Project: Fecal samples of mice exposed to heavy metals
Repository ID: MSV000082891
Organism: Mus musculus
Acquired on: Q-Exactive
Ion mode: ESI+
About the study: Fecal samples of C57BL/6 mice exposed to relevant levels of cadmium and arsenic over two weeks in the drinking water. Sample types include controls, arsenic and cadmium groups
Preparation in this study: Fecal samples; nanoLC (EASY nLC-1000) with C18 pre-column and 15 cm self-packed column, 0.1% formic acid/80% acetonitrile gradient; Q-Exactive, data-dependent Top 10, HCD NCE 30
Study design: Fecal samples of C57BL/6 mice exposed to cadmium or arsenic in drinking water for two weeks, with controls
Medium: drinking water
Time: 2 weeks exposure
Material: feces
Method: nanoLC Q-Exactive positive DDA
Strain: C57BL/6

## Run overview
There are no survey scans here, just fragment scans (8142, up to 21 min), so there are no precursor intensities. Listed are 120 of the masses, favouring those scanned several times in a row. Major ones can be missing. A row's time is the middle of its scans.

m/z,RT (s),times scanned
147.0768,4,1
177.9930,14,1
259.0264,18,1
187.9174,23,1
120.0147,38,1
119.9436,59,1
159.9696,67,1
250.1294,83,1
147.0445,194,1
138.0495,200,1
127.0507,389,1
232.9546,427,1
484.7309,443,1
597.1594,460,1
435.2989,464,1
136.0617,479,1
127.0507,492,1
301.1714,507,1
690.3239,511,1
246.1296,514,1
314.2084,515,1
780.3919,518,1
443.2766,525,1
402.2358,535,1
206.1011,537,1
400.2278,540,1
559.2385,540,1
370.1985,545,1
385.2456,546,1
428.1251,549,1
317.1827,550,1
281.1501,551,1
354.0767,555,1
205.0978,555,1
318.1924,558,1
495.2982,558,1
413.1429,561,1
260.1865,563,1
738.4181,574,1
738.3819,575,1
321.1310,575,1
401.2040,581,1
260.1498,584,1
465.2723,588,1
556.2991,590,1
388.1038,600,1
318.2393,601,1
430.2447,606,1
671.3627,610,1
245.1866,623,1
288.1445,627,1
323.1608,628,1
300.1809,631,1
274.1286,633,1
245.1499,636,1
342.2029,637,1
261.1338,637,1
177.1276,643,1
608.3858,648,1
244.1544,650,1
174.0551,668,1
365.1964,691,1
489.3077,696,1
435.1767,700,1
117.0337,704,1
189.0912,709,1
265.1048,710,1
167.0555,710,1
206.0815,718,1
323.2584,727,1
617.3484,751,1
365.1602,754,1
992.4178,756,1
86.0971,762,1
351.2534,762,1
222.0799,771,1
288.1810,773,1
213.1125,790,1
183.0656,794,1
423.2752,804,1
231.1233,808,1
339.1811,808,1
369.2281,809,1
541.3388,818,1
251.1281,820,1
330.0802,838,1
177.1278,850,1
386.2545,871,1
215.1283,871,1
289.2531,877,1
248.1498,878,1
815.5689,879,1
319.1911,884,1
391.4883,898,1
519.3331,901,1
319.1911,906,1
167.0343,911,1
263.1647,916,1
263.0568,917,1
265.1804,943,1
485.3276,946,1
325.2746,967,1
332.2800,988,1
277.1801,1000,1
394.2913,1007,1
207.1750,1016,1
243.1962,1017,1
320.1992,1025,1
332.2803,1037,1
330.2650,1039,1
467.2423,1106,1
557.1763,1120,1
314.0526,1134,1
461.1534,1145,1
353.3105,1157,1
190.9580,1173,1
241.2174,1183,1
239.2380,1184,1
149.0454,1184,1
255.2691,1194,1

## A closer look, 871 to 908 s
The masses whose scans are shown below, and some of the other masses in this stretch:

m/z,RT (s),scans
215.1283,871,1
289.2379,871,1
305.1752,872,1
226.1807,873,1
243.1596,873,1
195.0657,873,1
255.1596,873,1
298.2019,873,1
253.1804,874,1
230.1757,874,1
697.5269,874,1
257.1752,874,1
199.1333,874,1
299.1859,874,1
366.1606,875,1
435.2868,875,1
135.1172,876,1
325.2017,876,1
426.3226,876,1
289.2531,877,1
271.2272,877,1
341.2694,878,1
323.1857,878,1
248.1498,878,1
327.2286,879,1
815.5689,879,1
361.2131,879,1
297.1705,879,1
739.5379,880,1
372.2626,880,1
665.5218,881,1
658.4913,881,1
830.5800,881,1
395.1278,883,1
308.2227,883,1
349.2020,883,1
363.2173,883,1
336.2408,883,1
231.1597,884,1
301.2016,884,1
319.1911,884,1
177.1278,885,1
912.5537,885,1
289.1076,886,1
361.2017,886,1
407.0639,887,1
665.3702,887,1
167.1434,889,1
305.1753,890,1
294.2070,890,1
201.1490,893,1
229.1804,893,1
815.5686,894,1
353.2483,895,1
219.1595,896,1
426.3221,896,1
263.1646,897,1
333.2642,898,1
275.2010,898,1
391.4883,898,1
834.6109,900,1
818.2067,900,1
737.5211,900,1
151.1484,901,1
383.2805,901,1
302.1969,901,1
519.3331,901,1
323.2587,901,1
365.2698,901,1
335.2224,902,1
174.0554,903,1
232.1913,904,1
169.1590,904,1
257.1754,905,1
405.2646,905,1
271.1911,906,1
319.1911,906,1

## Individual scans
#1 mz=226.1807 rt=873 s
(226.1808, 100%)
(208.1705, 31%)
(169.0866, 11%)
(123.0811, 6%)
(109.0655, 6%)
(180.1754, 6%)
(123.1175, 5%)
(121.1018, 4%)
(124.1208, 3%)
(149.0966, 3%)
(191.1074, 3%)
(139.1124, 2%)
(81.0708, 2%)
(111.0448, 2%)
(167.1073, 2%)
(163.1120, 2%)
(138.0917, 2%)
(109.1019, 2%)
The ion is C13H24NO2+.
Assigned peaks: 81.0708 = C6H9+ (loss of C7H15NO2); 109.0655 = C7H9O+ (loss of C6H15NO); 109.1019 = C8H13+ (loss of C5H11NO2); 111.0448 = C6H7O2+ (loss of C7H17N); 121.1018 = C9H13+ (loss of C4H11NO2); 123.0811 = C8H11O+ (loss of C5H13NO); 123.1175 = C9H15+ (loss of C4H9NO2); 138.0917 = C8H12NO+ (loss of C5H12O); 139.1124 = C9H15O+ (loss of C4H9NO); 149.0966 = C10H13O+; 163.1120 = C11H15O+; 167.1073 = C10H15O2+ (loss of C3H9N); 180.1754 = C12H22N+ (loss of CH2O2); 208.1705 = C13H22NO+ (loss of H2O); 226.1808 = C13H24NO2+ (precursor)

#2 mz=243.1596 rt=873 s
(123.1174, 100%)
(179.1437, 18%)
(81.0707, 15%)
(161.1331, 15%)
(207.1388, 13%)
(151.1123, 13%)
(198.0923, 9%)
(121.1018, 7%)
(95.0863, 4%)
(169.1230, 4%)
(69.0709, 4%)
Ion C13H23O4+, likely [M+H]+ of C13H22O4; structure open.
Assigned peaks: 69.0709 = C5H9+ (loss of C8H14O4); 81.0707 = C6H9+ (loss of C7H14O4); 95.0863 = C7H11+ (loss of C6H12O4); 121.1018 = C9H13+ (loss of C4H10O4); 123.1174 = C9H15+ (loss of C4H8O4); 151.1123 = C10H15O+ (loss of C3H8O3); 161.1331 = C12H17+; 169.1230 = C10H17O2+ (loss of C3H6O2); 179.1437 = C12H19O+ (loss of CH2O2 + H2O); 207.1388 = C13H19O2+ (loss of 2 H2O)

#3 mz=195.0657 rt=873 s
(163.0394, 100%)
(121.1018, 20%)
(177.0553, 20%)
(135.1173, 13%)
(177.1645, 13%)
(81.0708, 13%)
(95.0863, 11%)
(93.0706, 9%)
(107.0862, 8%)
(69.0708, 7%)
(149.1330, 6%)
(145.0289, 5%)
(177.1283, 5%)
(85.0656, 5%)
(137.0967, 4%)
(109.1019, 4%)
Ion C10H11O4+, likely [M+H]+ of C10H10O4; structure open.
Assigned peaks: 81.0708 = C6H9+ (loss of C4H2O4); 93.0706 = C7H9+ (loss of C3H2O4); 95.0863 = C7H11+ (loss of C3O4); 107.0862 = C8H11+ (loss of C2O4); 145.0289 = C9H5O2+; 163.0394 = C9H7O3+ (loss of CH4O); 177.0553 = C10H9O3+ (loss of H2O)

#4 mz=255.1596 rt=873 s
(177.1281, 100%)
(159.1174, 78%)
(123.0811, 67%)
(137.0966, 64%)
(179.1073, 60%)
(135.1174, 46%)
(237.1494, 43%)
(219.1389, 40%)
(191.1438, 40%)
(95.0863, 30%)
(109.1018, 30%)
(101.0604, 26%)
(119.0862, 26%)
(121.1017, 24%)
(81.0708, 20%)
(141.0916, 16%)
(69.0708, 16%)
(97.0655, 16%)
Ion C14H23O4+, likely [M+H]+ of C14H22O4; structure open.
Assigned peaks: 69.0708 = C5H9+ (loss of C9H14O4); 81.0708 = C6H9+ (loss of C8H14O4); 95.0863 = C7H11+ (loss of C7H12O4); 97.0655 = C6H9O+ (loss of C8H14O3); 101.0604 = C5H9O2+ (loss of C9H14O2); 109.1018 = C8H13+ (loss of C6H10O4); 119.0862 = C9H11+ (loss of C5H12O4); 121.1017 = C9H13+ (loss of C5H10O4); 123.0811 = C8H11O+ (loss of C6H12O3); 135.1174 = C10H15+ (loss of C4H8O4); 137.0966 = C9H13O+ (loss of C5H10O3); 141.0916 = C8H13O2+ (loss of C6H10O2); 159.1174 = C12H15+; 177.1281 = C12H17O+ (loss of C2H6O3); 179.1073 = C11H15O2+ (loss of C3H8O2); 191.1438 = C13H19O+ (loss of CH2O2 + H2O); 219.1389 = C14H19O2+ (loss of 2 H2O); 237.1494 = C14H21O3+ (loss of H2O)

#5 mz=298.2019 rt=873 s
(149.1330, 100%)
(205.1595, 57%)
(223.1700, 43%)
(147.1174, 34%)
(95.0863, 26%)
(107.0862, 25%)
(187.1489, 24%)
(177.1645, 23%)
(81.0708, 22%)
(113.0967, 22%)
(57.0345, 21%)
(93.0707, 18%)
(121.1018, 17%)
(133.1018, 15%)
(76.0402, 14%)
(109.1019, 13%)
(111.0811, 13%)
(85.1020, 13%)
The ion is C16H28NO4+.
Assigned peaks: 57.0345 = C3H5O+; 76.0402 = C2H6NO2+; 81.0708 = C6H9+; 85.1020 = C6H13+; 93.0707 = C7H9+; 95.0863 = C7H11+; 107.0862 = C8H11+ (loss of C8H17NO4); 109.1019 = C8H13+ (loss of C8H15NO4); 111.0811 = C7H11O+ (loss of C9H17NO3); 113.0967 = C7H13O+ (loss of C9H15NO3); 121.1018 = C9H13+ (loss of C7H15NO4); 133.1018 = C10H13+ (loss of C6H15NO4); 147.1174 = C11H15+ (loss of C5H13NO4); 149.1330 = C11H17+ (loss of C5H11NO4); 177.1645 = C13H21+ (loss of C3H7NO4); 187.1489 = C14H19+; 205.1595 = C14H21O+ (loss of C2H7NO3); 223.1700 = C14H23O2+ (loss of C2H5NO2)

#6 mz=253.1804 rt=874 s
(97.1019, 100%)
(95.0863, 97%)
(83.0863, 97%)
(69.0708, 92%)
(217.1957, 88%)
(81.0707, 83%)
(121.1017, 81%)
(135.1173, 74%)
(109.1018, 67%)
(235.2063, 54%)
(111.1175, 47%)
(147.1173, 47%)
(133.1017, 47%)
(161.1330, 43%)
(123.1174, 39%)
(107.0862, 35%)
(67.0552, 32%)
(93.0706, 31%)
The ion is C15H25O3+.
Assigned peaks: 67.0552 = C5H7+ (loss of C10H18O3); 69.0708 = C5H9+ (loss of C10H16O3); 81.0707 = C6H9+ (loss of C9H16O3); 83.0863 = C6H11+ (loss of C9H14O3); 93.0706 = C7H9+ (loss of C8H16O3); 95.0863 = C7H11+ (loss of C8H14O3); 97.1019 = C7H13+ (loss of C8H12O3); 107.0862 = C8H11+ (loss of C7H14O3); 109.1018 = C8H13+ (loss of C7H12O3); 111.1175 = C8H15+ (loss of C7H10O3); 121.1017 = C9H13+ (loss of C6H12O3); 123.1174 = C9H15+ (loss of C6H10O3); 133.1017 = C10H13+ (loss of C5H12O3); 135.1173 = C10H15+ (loss of C5H10O3); 147.1173 = C11H15+ (loss of C4H10O3); 161.1330 = C12H17+ (loss of C3H8O3)

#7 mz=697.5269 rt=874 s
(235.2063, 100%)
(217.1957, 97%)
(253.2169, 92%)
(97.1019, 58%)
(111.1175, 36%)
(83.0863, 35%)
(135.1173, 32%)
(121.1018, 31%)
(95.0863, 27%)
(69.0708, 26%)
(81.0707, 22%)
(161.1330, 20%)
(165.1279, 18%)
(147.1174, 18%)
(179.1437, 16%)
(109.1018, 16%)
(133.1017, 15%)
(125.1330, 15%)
Ranked ion formulas (unconfirmed): C40H73O9+, score 0.84. If right, neutral C40H72O9, [M+H]+. If C40H73O9+: peaks explained: 253.2169 C16H29O2+, 235.2063 C16H27O+, 217.1957 C16H25+, 179.1437 C12H19O+, 165.1279 C11H17O+, 161.1330 C12H17+, 147.1174 C11H15+, 135.1173 C10H15+, 133.1017 C10H13+, 125.1330 C9H17+, 121.1018 C9H13+, 111.1175 C8H15+, 109.1018 C8H13+, 97.1019 C7H13+, 95.0863 C7H11+, 83.0863 C6H11+, 81.0707 C6H9+, 69.0708 C5H9+.

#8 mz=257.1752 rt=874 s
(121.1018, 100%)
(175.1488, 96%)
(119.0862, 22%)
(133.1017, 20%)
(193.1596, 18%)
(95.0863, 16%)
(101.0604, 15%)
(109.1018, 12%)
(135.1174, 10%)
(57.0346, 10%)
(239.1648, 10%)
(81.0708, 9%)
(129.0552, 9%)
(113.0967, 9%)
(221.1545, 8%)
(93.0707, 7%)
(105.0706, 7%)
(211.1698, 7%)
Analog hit: Dodecanedioic acid | O=C(O)CCCCCCCCCCC(=O)O | [M+H]+ | delta +26.0157 | +C2H2. (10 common, 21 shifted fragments) So [M+H]+ of C14H24O4. Treat the relationship as a lead only.
Assigned peaks: 57.0346 = C3H5O+; 81.0708 = C6H9+ (loss of C8H16O4); 93.0707 = C7H9+ (loss of C7H16O4); 95.0863 = C7H11+ (loss of C7H14O4); 101.0604 = C5H9O2+ (loss of C9H16O2); 105.0706 = C8H9+; 109.1018 = C8H13+ (loss of C6H12O4); 119.0862 = C9H11+; 121.1018 = C9H13+ (loss of C5H12O4); 133.1017 = C10H13+; 135.1174 = C10H15+ (loss of C4H10O4); 175.1488 = C13H19+; 193.1596 = C13H21O+ (loss of CH2O2 + H2O); 211.1698 = C13H23O2+ (loss of CH2O2); 221.1545 = C14H21O2+ (loss of 2 H2O); 239.1648 = C14H23O3+ (loss of H2O)

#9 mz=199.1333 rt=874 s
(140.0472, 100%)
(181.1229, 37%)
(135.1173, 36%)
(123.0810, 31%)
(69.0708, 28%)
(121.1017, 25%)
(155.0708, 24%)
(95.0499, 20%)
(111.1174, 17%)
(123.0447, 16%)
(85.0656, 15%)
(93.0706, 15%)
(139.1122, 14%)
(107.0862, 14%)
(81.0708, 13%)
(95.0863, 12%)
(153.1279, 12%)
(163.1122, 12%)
Ion C11H19O3+, likely [M+H]+ of C11H18O3; structure open.
Assigned peaks: 69.0708 = C5H9+ (loss of C6H10O3); 81.0708 = C6H9+ (loss of C5H10O3); 85.0656 = C5H9O+ (loss of C6H10O2); 93.0706 = C7H9+ (loss of C4H10O3); 95.0499 = C6H7O+ (loss of C5H12O2); 95.0863 = C7H11+ (loss of C4H8O3); 107.0862 = C8H11+ (loss of C3H8O3); 111.1174 = C8H15+ (loss of C3H4O3); 121.1017 = C9H13+ (loss of C2H6O3); 123.0810 = C8H11O+ (loss of C3H8O2); 135.1173 = C10H15+ (loss of CH2O2 + H2O); 139.1122 = C9H15O+ (loss of C2H4O2); 153.1279 = C10H17O+ (loss of CH2O2); 155.0708 = C8H11O3+ (loss of C3H8); 163.1122 = C11H15O+ (loss of 2 H2O); 181.1229 = C11H17O2+ (loss of H2O)

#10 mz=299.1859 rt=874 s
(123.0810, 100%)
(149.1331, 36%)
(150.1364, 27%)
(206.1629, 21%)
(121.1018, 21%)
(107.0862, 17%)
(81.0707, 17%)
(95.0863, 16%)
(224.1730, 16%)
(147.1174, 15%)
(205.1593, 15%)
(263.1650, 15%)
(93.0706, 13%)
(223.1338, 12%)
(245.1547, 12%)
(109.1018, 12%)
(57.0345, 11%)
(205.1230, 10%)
Ion C16H27O5+, likely [M+H]+ of C16H26O5; structure open.
Assigned peaks: 57.0345 = C3H5O+; 81.0707 = C6H9+; 93.0706 = C7H9+; 95.0863 = C7H11+; 107.0862 = C8H11+ (loss of C8H16O5); 109.1018 = C8H13+ (loss of C8H14O5); 121.1018 = C9H13+ (loss of C7H14O5); 123.0810 = C8H11O+ (loss of C8H16O4); 147.1174 = C11H15+ (loss of C5H12O5); 149.1331 = C11H17+ (loss of C5H10O5); 205.1230 = C13H17O2+; 205.1593 = C14H21O+ (loss of C2H6O4); 223.1338 = C13H19O3+ (loss of C3H8O2); 245.1547 = C16H21O2+ (loss of 3 H2O); 263.1650 = C16H23O3+ (loss of 2 H2O)

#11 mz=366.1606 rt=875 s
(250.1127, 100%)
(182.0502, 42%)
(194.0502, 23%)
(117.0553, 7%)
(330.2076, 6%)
Ion C16H24N5O3S+, likely [M+H]+ of C16H23N5O3S; structure open. Likely class: Purine nucleosides.
Assigned peaks: 117.0553 = C5H9O3+; 182.0502 = C6H8N5S+ (loss of C10H16O3); 194.0502 = C7H8N5S+ (loss of C9H16O3); 250.1127 = C11H16N5S+ (loss of C5H8O3)
Candidates for C16H23N5O3S [M+H]+, with the chance of each: CSc1nc(NCC=C(C)C)c2ncn(C3CC(O)C(CO)O3)c2n1 (in silico) 0.19; other 0.81

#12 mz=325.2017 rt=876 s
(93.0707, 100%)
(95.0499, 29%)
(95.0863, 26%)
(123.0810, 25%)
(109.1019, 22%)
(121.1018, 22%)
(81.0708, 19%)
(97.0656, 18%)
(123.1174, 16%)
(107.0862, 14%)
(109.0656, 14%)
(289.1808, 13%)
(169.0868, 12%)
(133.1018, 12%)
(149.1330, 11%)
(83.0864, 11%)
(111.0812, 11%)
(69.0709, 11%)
The ion is C18H29O5+.
Assigned peaks: 69.0709 = C5H9+; 81.0708 = C6H9+; 83.0864 = C6H11+; 93.0707 = C7H9+; 95.0499 = C6H7O+; 95.0863 = C7H11+; 97.0656 = C6H9O+; 107.0862 = C8H11+; 109.0656 = C7H9O+; 109.1019 = C8H13+; 111.0812 = C7H11O+; 121.1018 = C9H13+; 123.0810 = C8H11O+; 123.1174 = C9H15+; 133.1018 = C10H13+ (loss of C8H16O5); 149.1330 = C11H17+ (loss of C7H12O5); 169.0868 = C9H13O3+ (loss of C9H16O2); 289.1808 = C18H25O3+ (loss of 2 H2O)

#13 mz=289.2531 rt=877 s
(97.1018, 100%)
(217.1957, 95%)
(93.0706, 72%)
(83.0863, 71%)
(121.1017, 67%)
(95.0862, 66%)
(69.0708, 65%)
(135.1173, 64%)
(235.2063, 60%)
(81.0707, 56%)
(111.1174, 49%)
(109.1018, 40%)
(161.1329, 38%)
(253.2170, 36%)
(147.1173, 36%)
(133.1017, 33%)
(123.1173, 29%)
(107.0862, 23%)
The ion is C20H33O+.
Assigned peaks: 69.0708 = C5H9+; 81.0707 = C6H9+; 83.0863 = C6H11+; 93.0706 = C7H9+ (loss of C13H24O); 95.0862 = C7H11+ (loss of C13H22O); 97.1018 = C7H13+ (loss of C13H20O); 107.0862 = C8H11+ (loss of C12H22O); 109.1018 = C8H13+ (loss of C12H20O); 111.1174 = C8H15+ (loss of C12H18O); 121.1017 = C9H13+ (loss of C11H20O); 123.1173 = C9H15+ (loss of C11H18O); 133.1017 = C10H13+ (loss of C10H20O); 135.1173 = C10H15+ (loss of C10H18O); 147.1173 = C11H15+ (loss of C9H18O); 161.1329 = C12H17+ (loss of C8H16O); 217.1957 = C16H25+ (loss of C4H8O); 235.2063 = C16H27O+ (loss of C4H6)

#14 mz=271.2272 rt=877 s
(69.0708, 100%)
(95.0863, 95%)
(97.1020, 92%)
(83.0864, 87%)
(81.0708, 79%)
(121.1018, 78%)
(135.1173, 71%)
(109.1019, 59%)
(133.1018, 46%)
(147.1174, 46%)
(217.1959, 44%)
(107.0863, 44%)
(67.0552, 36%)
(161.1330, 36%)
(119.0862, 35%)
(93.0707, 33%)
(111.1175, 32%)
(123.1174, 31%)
Level 3: related to the [M+H]+ ion of Nephrosteranic acid, CCCCCCCCCCCC1OC(=O)C(C)C1C(=O)O, with -CO (-27.9949 Da). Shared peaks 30, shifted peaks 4. Ion C16H31O3+, neutral C16H30O3. Treat the relationship as a lead only.
Assigned peaks: 67.0552 = C5H7+; 69.0708 = C5H9+; 81.0708 = C6H9+ (loss of C10H22O3); 83.0864 = C6H11+ (loss of C10H20O3); 93.0707 = C7H9+; 95.0863 = C7H11+ (loss of C9H20O3); 97.1020 = C7H13+ (loss of C9H18O3); 107.0863 = C8H11+; 109.1019 = C8H13+ (loss of C8H18O3); 119.0862 = C9H11+; 121.1018 = C9H13+; 123.1174 = C9H15+ (loss of C7H16O3); 133.1018 = C10H13+; 135.1173 = C10H15+; 147.1174 = C11H15+; 217.1959 = C16H25+ (loss of 3 H2O)

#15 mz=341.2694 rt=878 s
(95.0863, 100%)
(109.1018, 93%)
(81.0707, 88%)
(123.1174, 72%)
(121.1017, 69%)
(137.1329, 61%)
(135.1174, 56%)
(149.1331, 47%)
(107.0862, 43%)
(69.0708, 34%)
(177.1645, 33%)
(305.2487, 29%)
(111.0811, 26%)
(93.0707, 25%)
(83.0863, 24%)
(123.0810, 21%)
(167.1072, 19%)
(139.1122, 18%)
The ion is C20H37O4+.
Assigned peaks: 69.0708 = C5H9+; 81.0707 = C6H9+; 83.0863 = C6H11+; 93.0707 = C7H9+; 95.0863 = C7H11+; 107.0862 = C8H11+; 109.1018 = C8H13+; 111.0811 = C7H11O+; 121.1017 = C9H13+; 123.0810 = C8H11O+; 123.1174 = C9H15+; 135.1174 = C10H15+; 137.1329 = C10H17+; 139.1122 = C9H15O+; 149.1331 = C11H17+ (loss of C9H20O4); 167.1072 = C10H15O2+ (loss of C10H22O2); 177.1645 = C13H21+ (loss of C7H16O4); 305.2487 = C20H33O2+ (loss of 2 H2O)

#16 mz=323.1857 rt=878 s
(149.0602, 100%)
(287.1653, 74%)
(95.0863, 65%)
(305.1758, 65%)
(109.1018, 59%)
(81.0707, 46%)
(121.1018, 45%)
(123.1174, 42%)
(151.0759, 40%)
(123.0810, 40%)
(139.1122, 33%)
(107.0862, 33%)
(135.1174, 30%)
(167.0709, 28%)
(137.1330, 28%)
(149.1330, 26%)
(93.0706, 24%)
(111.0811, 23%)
The ion is C18H27O5+.
Assigned peaks: 81.0707 = C6H9+; 93.0706 = C7H9+; 95.0863 = C7H11+; 107.0862 = C8H11+; 109.1018 = C8H13+; 111.0811 = C7H11O+; 121.1018 = C9H13+; 123.0810 = C8H11O+; 123.1174 = C9H15+; 135.1174 = C10H15+ (loss of C8H12O5); 137.1330 = C10H17+ (loss of C8H10O5); 139.1122 = C9H15O+ (loss of C9H12O4); 149.0602 = C9H9O2+ (loss of C9H18O3); 149.1330 = C11H17+ (loss of C7H10O5); 151.0759 = C9H11O2+ (loss of C9H16O3); 167.0709 = C9H11O3+ (loss of C9H16O2); 287.1653 = C18H23O3+ (loss of 2 H2O); 305.1758 = C18H25O4+ (loss of H2O)

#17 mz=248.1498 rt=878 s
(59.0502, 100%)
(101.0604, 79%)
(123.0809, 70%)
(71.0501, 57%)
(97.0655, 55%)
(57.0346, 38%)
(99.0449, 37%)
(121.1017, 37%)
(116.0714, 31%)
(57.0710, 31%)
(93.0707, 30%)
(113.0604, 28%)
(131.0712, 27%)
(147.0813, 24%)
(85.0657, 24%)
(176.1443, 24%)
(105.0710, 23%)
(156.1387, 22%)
The ion is C11H22NO5+.
Assigned peaks: 57.0346 = C3H5O+ (loss of C8H17NO4); 57.0710 = C4H9+ (loss of C7H13NO5); 59.0502 = C3H7O+ (loss of C8H15NO4); 71.0501 = C4H7O+ (loss of C7H15NO4); 85.0657 = C5H9O+ (loss of C6H13NO4); 93.0707 = C7H9+; 97.0655 = C6H9O+ (loss of C5H13NO4); 99.0449 = C5H7O2+ (loss of C6H15NO3); 101.0604 = C5H9O2+ (loss of C6H13NO3); 105.0710 = C8H9+; 113.0604 = C6H9O2+ (loss of C5H13NO3); 121.1017 = C9H13+; 123.0809 = C8H11O+; 131.0712 = C6H11O3+ (loss of C5H11NO2); 147.0813 = C10H11O+; 156.1387 = C9H18NO+ (loss of C2H4O4)

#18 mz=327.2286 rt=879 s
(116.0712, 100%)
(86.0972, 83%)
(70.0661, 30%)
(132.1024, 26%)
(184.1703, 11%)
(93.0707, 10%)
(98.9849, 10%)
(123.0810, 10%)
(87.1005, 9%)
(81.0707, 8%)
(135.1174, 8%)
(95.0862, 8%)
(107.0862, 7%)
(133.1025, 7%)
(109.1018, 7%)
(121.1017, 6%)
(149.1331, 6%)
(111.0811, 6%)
Ion C17H31N2O4+, likely [M+H]+ of C17H30N2O4; structure open. Likely class: Carboxylic acids and derivatives.
Assigned peaks: 70.0661 = C4H8N+; 81.0707 = C6H9+; 86.0972 = C5H12N+; 93.0707 = C7H9+; 95.0862 = C7H11+; 107.0862 = C8H11+; 109.1018 = C8H13+; 111.0811 = C7H11O+; 116.0712 = C5H10NO2+; 121.1017 = C9H13+; 123.0810 = C8H11O+; 132.1024 = C6H14NO2+ (loss of C11H17NO2); 133.1025 = C10H13+ (loss of C7H18N2O4); 135.1174 = C10H15+ (loss of C7H16N2O4); 149.1331 = C11H17+ (loss of C6H14N2O4); 184.1703 = C11H22NO+ (loss of C6H9NO3)

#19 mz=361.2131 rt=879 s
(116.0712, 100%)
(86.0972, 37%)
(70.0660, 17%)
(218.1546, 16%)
Ion C20H29N2O4+, likely [M+H]+ of C20H28N2O4; structure open. Likely class: Carboxylic acids and derivatives.
Assigned peaks: 70.0660 = C4H8N+; 86.0972 = C5H12N+; 116.0712 = C5H10NO2+; 218.1546 = C14H20NO+ (loss of C6H9NO3)

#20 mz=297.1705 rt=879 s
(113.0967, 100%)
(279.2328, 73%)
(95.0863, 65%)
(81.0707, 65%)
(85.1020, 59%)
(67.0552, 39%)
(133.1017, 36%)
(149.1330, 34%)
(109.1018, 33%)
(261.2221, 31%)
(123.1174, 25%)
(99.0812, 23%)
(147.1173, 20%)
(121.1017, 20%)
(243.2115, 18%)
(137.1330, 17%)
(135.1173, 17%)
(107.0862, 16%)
The ion is C16H25O5+. Another ion of the same compound would help confirm this.
Assigned peaks: 67.0552 = C5H7+; 81.0707 = C6H9+; 85.1020 = C6H13+; 95.0863 = C7H11+; 99.0812 = C6H11O+ (loss of C10H14O4); 107.0862 = C8H11+ (loss of C8H14O5); 109.1018 = C8H13+ (loss of C8H12O5); 113.0967 = C7H13O+ (loss of C9H12O4); 121.1017 = C9H13+ (loss of C7H12O5); 123.1174 = C9H15+ (loss of C7H10O5); 133.1017 = C10H13+ (loss of C6H12O5); 135.1173 = C10H15+ (loss of C6H10O5); 137.1330 = C10H17+ (loss of C6H8O5); 147.1173 = C11H15+ (loss of C5H10O5); 149.1330 = C11H17+ (loss of C5H8O5)

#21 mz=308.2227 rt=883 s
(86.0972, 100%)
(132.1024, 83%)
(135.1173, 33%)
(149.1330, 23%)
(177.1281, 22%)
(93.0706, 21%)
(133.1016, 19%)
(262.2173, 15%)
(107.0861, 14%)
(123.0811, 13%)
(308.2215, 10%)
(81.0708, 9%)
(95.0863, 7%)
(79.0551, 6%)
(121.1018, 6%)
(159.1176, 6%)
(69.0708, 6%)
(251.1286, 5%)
The ion is C18H30NO3+.
Assigned peaks: 69.0708 = C5H9+; 79.0551 = C6H7+; 81.0708 = C6H9+; 86.0972 = C5H12N+; 93.0706 = C7H9+; 95.0863 = C7H11+; 107.0861 = C8H11+; 121.1018 = C9H13+ (loss of C9H17NO3); 123.0811 = C8H11O+ (loss of C10H19NO2); 132.1024 = C6H14NO2+ (loss of C12H16O); 133.1016 = C10H13+ (loss of C8H17NO3); 135.1173 = C10H15+ (loss of C8H15NO3); 149.1330 = C11H17+ (loss of C7H13NO3); 159.1176 = C12H15+ (loss of C6H15NO3); 177.1281 = C12H17O+ (loss of C6H13NO2); 262.2173 = C17H28NO+ (loss of CH2O2); 308.2215 = C18H30NO3+ (precursor)

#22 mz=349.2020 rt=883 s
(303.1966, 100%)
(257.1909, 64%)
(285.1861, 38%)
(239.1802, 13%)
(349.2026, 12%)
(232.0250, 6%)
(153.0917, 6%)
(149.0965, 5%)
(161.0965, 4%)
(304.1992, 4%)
Ion C20H29O5+, likely [M+H]+ of C20H28O5; structure open.
Assigned peaks: 149.0965 = C10H13O+; 153.0917 = C9H13O2+ (loss of C11H16O3); 161.0965 = C11H13O+ (loss of C9H16O4); 239.1802 = C18H23+ (loss of C2H6O5); 257.1909 = C18H25O+ (loss of C2H4O4); 285.1861 = C19H25O2+ (loss of CH2O2 + H2O); 303.1966 = C19H27O3+ (loss of CH2O2); 349.2026 = C20H29O5+ (precursor)
Candidates for C20H28O5 [M+H]+, with the chance of each: Gibberellin A53, C=C1CC23CC1(O)CCC2C1(C)CCCC(C)(C(=O)O)C1C3C(=O)O 0.04; C=C1CC23CC1CCC2C1(CO)CCCC(C)(C(=O)O)C1C3C(=O)O 0.04; C=C1CC2(C=O)CC1CCC2C1(C)CCCC(C)(C(=O)O)C1C(=O)O 0.03; other 0.89

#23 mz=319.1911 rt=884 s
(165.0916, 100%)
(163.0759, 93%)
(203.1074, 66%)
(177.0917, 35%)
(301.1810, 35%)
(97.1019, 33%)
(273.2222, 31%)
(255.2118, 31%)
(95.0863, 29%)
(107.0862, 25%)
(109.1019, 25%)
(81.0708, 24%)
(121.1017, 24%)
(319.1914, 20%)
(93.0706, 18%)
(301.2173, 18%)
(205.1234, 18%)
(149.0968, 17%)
The ion is C19H27O4+.
Assigned peaks: 81.0708 = C6H9+; 93.0706 = C7H9+; 95.0863 = C7H11+; 97.1019 = C7H13+; 107.0862 = C8H11+; 109.1019 = C8H13+; 121.1017 = C9H13+ (loss of C10H14O4); 149.0968 = C10H13O+ (loss of C9H14O3); 163.0759 = C10H11O2+ (loss of C9H16O2); 165.0916 = C10H13O2+ (loss of C9H14O2); 177.0917 = C11H13O2+ (loss of C8H14O2); 203.1074 = C13H15O2+ (loss of C6H12O2); 205.1234 = C13H17O2+ (loss of C6H10O2); 301.1810 = C19H25O3+ (loss of H2O); 319.1914 = C19H27O4+ (precursor)

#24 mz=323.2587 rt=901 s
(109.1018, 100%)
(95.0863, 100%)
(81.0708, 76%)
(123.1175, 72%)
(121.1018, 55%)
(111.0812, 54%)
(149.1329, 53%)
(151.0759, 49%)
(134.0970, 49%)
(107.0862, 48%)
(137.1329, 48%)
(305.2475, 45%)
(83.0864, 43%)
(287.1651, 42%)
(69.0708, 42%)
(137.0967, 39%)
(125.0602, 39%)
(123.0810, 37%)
The ion is C20H35O3+.
Assigned peaks: 69.0708 = C5H9+; 81.0708 = C6H9+; 83.0864 = C6H11+; 95.0863 = C7H11+; 107.0862 = C8H11+; 109.1018 = C8H13+; 111.0812 = C7H11O+; 121.1018 = C9H13+; 123.0810 = C8H11O+; 123.1175 = C9H15+; 125.0602 = C7H9O2+ (loss of C13H26O); 137.0967 = C9H13O+ (loss of C11H22O2); 137.1329 = C10H17+ (loss of C10H18O3); 149.1329 = C11H17+ (loss of C9H18O3); 151.0759 = C9H11O2+ (loss of C11H24O)

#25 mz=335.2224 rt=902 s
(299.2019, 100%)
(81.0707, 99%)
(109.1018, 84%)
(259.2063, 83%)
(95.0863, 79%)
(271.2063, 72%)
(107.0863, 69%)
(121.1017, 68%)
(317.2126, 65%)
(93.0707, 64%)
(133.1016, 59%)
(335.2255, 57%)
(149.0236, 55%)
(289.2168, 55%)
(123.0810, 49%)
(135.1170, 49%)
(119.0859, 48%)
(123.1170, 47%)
The ion is C20H31O4+.
Assigned peaks: 81.0707 = C6H9+; 93.0707 = C7H9+; 95.0863 = C7H11+; 107.0863 = C8H11+; 109.1018 = C8H13+; 119.0859 = C9H11+; 121.1017 = C9H13+; 123.0810 = C8H11O+; 123.1170 = C9H15+; 133.1016 = C10H13+; 135.1170 = C10H15+; 149.0236 = C8H5O3+ (loss of C12H26O); 259.2063 = C18H27O+ (loss of C2H4O3); 271.2063 = C19H27O+ (loss of CH2O2 + H2O); 289.2168 = C19H29O2+ (loss of CH2O2); 299.2019 = C20H27O2+ (loss of 2 H2O); 317.2126 = C20H29O3+ (loss of H2O); 335.2255 = C20H31O4+ (precursor)

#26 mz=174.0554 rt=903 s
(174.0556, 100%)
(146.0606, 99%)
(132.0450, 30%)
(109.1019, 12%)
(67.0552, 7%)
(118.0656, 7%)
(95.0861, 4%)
The ion is C10H8NO2+. Likely class: Indoles and derivatives.
Assigned peaks: 118.0656 = C8H8N+ (loss of C2O2); 132.0450 = C8H6NO+ (loss of C2H2O); 146.0606 = C9H8NO+ (loss of CO); 174.0556 = C10H8NO2+ (precursor)
Candidates, with the chance of each: (2-oxo-2,3-dihydro-1H-indol-3-yl)acetic acid, O=C(O)CC1C(O)=Nc2ccccc21 as [M+H-H2O]+ 0.25; 1,8b-dihydrofuro[2,3-b]indol-2-one, O=C1CC2C(=Nc3ccccc32)O1 as [M+H]+ 0.04; other 0.71

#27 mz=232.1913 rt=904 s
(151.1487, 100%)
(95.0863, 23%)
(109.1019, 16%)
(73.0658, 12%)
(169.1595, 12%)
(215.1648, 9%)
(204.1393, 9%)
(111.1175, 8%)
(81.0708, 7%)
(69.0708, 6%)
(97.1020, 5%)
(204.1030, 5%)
The ion is C12H26NO3+.
Assigned peaks: 69.0708 = C5H9+ (loss of C7H17NO3); 73.0658 = C4H9O+ (loss of C8H17NO2); 81.0708 = C6H9+; 95.0863 = C7H11+; 97.1020 = C7H13+ (loss of C5H13NO3); 109.1019 = C8H13+; 111.1175 = C8H15+ (loss of C4H11NO3); 151.1487 = C11H19+; 169.1595 = C11H21O+ (loss of CH5NO2); 215.1648 = C12H23O3+ (loss of NH3)

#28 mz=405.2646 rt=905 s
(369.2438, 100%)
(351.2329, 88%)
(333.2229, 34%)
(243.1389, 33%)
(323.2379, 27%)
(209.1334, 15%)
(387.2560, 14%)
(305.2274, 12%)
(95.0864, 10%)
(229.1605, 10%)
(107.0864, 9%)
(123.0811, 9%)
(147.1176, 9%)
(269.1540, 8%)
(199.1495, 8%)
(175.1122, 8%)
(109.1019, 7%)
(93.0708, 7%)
Ion C24H37O5+, likely [M+H]+ of C24H36O5; structure open.
Assigned peaks: 93.0708 = C7H9+; 95.0864 = C7H11+; 107.0864 = C8H11+; 109.1019 = C8H13+; 123.0811 = C8H11O+; 147.1176 = C11H15+; 175.1122 = C12H15O+; 199.1495 = C15H19+; 209.1334 = C16H17+; 229.1605 = C16H21O+ (loss of C8H16O4); 243.1389 = C16H19O2+ (loss of C8H18O3); 305.2274 = C23H29+; 323.2379 = C23H31O+; 333.2229 = C24H29O+; 351.2329 = C24H31O2+ (loss of 3 H2O); 369.2438 = C24H33O3+ (loss of 2 H2O); 387.2560 = C24H35O4+ (loss of H2O)
Candidates for C24H36O5 [M+H]+, with the chance of each: 12alpha-hydroxy-3,7-diketocholanic acid, CC(CCC(=O)O)C1CCC2C3C(=O)CC4CC(=O)CCC4(C)C3CC(O)C12C 0.15; 3alpha,12alpha-Dihydroxy-6-oxo-5beta-chol-7-en-24-oic Acid, CC(CCC(=O)O)C1CCC2C3=CC(=O)C4CC(O)CCC4(C)C3CC(O)C21C 0.09; 6,7-diketolithocholic acid, CC(CCC(=O)O)C1CCC2C3C(=O)C(=O)C4CC(O)CCC4(C)C3CCC12C 0.04; 3alpha-Hydroxy-1,7-dioxo-5beta-cholan-24-oic Acid, CC(CCC(=O)O)C1CCC2C3C(=O)CC4CC(O)CC(=O)C4(C)C3CCC12C 0.04; 2beta,3beta-Dihydroxy-6-oxo-5alpha-chol-7-en-24-oic acid, CC(CCC(=O)O)C1CCC2C3=CC(=O)C4CC(O)C(O)CC4(C)C3CCC21C 0.03; other 0.65

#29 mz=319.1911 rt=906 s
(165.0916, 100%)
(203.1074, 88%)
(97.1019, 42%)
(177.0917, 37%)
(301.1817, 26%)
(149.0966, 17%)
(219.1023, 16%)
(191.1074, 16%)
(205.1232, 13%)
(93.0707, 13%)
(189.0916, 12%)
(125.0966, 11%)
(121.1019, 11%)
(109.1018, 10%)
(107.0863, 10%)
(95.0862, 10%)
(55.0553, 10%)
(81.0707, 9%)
The ion is C19H27O4+.
Assigned peaks: 55.0553 = C4H7+; 81.0707 = C6H9+; 93.0707 = C7H9+; 95.0862 = C7H11+; 97.1019 = C7H13+; 107.0863 = C8H11+; 109.1018 = C8H13+; 121.1019 = C9H13+ (loss of C10H14O4); 125.0966 = C8H13O+ (loss of C11H14O3); 149.0966 = C10H13O+ (loss of C9H14O3); 165.0916 = C10H13O2+ (loss of C9H14O2); 177.0917 = C11H13O2+ (loss of C8H14O2); 189.0916 = C12H13O2+ (loss of C7H14O2); 191.1074 = C12H15O2+ (loss of C7H12O2); 203.1074 = C13H15O2+ (loss of C6H12O2); 205.1232 = C13H17O2+ (loss of C6H10O2); 219.1023 = C13H15O3+ (loss of C6H12O); 301.1817 = C19H25O3+ (loss of H2O)

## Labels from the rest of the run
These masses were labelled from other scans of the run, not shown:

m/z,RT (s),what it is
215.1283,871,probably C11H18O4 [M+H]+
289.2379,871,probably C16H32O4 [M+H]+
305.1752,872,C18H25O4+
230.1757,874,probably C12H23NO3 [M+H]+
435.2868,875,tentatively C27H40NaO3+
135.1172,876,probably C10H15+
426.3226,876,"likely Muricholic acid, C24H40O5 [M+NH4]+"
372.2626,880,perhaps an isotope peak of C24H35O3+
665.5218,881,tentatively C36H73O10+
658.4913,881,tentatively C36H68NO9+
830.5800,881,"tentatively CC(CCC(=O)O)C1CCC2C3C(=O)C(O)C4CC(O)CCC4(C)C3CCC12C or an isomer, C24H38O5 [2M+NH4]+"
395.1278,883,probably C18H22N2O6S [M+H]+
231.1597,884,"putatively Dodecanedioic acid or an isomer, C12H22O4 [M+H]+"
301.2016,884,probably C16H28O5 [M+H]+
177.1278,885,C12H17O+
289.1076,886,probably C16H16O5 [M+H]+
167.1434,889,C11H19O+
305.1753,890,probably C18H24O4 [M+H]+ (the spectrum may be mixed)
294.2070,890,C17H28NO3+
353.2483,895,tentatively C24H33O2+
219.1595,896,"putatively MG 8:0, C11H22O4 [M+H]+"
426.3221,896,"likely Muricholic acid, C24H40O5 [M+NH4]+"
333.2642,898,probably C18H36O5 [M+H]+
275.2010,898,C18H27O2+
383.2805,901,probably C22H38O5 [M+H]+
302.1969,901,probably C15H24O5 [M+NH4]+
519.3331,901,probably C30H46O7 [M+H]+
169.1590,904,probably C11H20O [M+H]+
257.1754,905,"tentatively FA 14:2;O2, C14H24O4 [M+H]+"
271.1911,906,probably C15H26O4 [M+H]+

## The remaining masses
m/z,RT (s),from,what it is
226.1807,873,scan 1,C13H24NO2+
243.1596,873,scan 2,probably C13H22O4 [M+H]+
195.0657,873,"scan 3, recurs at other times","probably C10H10O4 [M+H]+ (perhaps background, or a peak's tail)"
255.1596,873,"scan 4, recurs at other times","probably C14H22O4 [M+H]+ (perhaps background, or a peak's tail)"
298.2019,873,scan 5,C16H28NO4+
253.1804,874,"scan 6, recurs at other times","C15H25O3+ (perhaps background, or a peak's tail)"
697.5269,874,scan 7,unassigned
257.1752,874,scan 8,probably C14H24O4 [M+H]+
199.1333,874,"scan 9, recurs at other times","probably C11H18O3 [M+H]+ (perhaps background, or a peak's tail)"
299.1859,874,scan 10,probably C16H26O5 [M+H]+
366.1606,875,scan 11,probably C16H23N5O3S [M+H]+
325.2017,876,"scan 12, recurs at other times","C18H29O5+ (perhaps background, or a peak's tail)"
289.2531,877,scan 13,C20H33O+
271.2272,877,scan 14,probably C16H30O3 [M+H]+
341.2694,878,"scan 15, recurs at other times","C20H37O4+ (perhaps background, or a peak's tail)"
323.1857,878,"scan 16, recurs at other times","C18H27O5+ (perhaps background, or a peak's tail)"
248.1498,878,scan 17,C11H22NO5+
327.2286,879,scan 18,probably C17H30N2O4 [M+H]+
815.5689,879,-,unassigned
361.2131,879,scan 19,probably C20H28N2O4 [M+H]+
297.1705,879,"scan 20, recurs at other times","probably C16H25O5+ (perhaps background, or a peak's tail)"
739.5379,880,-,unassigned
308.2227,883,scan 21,C18H30NO3+
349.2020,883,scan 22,probably C20H28O5 [M+H]+
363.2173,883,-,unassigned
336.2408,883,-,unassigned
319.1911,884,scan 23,C19H27O4+
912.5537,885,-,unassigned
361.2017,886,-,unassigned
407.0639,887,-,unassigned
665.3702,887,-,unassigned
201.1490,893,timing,probably [M+H-H2O]+ of the molecule that gives 219.1595 (putatively MG 8:0)
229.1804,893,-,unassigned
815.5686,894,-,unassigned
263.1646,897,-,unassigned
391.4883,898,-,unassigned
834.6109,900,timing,probably [2M+NH4]+ of the molecule that gives 426.3221 (likely Muricholic acid)
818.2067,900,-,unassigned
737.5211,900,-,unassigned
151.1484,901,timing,probably [M+H-H2O]+ of the molecule that gives 169.1590 (C11H20O)
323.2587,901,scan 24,C20H35O3+
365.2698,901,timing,probably [M+H-H2O]+ of the molecule that gives 383.2805 (C22H38O5)
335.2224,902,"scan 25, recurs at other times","C20H31O4+ (perhaps background, or a peak's tail)"
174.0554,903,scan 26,C10H8NO2+
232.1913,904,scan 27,C12H26NO3+
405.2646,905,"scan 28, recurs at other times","probably C24H36O5 [M+H]+ (perhaps background, or a peak's tail)"
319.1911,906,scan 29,C19H27O4+

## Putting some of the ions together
- At 896 s, 2 masses probably come from one molecule, putatively MG 8:0 (C11H22O4): 219.1595 [M+H]+ and 201.1490 [M+H-H2O]+.
- At 896 s, 2 masses probably come from one molecule, likely Muricholic acid (C24H40O5): 426.3221 [M+NH4]+ and 834.6109 [2M+NH4]+.
- At 901 s, 2 masses probably come from one molecule, C22H38O5: 383.2805 [M+H]+ and 365.2698 [M+H-H2O]+.
- At 904 s, 2 masses probably come from one molecule, C11H20O: 169.1590 [M+H]+ and 151.1484 [M+H-H2O]+.